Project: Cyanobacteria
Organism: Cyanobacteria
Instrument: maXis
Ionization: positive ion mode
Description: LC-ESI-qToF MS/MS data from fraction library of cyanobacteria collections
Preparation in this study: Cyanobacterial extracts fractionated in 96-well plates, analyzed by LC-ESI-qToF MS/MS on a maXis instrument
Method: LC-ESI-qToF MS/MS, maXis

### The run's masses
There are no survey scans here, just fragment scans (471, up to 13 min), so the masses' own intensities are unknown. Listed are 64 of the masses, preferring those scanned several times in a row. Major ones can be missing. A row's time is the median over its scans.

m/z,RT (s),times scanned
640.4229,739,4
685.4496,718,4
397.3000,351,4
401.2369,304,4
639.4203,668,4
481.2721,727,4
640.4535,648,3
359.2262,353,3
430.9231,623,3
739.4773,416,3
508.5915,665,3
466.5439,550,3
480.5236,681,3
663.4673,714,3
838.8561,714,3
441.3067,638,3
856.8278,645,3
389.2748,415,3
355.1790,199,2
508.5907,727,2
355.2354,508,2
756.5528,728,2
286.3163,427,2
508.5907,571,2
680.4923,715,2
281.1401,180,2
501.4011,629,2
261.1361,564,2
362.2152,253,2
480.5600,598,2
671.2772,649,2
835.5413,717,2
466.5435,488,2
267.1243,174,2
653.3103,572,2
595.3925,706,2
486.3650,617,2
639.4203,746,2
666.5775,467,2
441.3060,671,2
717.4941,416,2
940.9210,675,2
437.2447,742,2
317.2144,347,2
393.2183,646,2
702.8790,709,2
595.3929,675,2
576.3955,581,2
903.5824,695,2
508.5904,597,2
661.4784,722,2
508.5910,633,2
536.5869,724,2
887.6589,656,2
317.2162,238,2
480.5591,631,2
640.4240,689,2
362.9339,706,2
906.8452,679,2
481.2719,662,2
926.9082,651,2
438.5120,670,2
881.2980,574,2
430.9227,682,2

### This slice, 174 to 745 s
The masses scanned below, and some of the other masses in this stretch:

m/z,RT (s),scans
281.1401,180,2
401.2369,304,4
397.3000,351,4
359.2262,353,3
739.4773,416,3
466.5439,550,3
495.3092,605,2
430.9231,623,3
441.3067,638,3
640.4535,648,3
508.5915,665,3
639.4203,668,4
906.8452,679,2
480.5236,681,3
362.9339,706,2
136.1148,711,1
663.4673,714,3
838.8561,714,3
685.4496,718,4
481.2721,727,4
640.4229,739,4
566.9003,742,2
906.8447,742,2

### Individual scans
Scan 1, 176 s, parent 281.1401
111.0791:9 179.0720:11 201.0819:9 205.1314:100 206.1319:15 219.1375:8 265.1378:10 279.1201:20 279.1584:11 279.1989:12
Tentative composition C15H21O5+. A better scan would help confirm this. Some main peaks are unassigned, so the spectrum may be mixed.

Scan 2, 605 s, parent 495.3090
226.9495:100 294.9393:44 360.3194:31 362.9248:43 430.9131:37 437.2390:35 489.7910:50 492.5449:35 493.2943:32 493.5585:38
Tentative composition C29H44NaO5+. Another ion of the same compound would help confirm this.

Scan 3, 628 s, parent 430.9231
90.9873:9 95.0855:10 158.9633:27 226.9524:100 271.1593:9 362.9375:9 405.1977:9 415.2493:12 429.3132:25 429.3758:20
Reads as inorganic or metal-containing ion. A better scan would help confirm this. Confidence 0.53.

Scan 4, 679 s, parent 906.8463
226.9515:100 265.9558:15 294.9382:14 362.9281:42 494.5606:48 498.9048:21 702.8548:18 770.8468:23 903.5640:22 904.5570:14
Tentative composition C57H112NO6+. Some main peaks are unassigned, so the spectrum may be mixed.

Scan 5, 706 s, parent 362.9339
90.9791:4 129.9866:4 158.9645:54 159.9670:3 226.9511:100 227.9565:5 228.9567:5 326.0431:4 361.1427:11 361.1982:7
Reads as inorganic or metal-containing ion. Confidence 0.80.

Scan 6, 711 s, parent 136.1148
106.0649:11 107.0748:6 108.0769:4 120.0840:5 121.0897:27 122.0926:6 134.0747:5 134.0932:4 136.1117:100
The ion is C9H14N+. Confidence 0.92.
Peak formulas, by exact mass:
106.0649: C7H8N+
136.1117: precursor

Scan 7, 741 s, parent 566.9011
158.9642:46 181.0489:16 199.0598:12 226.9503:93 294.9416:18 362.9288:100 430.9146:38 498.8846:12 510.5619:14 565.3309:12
Reads as inorganic or metal-containing ion. A better scan would help confirm this. Confidence 0.78.

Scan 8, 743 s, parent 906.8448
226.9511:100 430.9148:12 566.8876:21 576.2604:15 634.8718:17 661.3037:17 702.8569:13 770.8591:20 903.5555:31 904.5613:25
Tentative composition C57H112NO6+. A better scan would help confirm this. Some main peaks are unassigned, so the spectrum may be mixed.

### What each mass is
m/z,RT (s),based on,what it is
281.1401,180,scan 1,tentatively C15H21O5+ (the spectrum may be mixed)
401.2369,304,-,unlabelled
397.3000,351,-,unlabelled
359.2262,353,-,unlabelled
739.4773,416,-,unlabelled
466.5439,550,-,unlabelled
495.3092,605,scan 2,tentatively C29H44NaO5+
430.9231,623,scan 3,probably an inorganic or metal-containing ion
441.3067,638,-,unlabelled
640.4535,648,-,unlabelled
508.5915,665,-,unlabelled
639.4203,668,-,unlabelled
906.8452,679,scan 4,tentatively C57H112NO6+ (the spectrum may be mixed)
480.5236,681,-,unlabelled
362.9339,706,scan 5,probably an inorganic or metal-containing ion
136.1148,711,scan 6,C9H14N+
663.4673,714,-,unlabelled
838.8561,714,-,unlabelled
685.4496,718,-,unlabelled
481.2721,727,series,"probably an ethoxylated polymer, one of a series with steps of C2H4O"
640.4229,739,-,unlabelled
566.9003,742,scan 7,probably an inorganic or metal-containing ion
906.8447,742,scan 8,tentatively C57H112NO6+ (the spectrum may be mixed)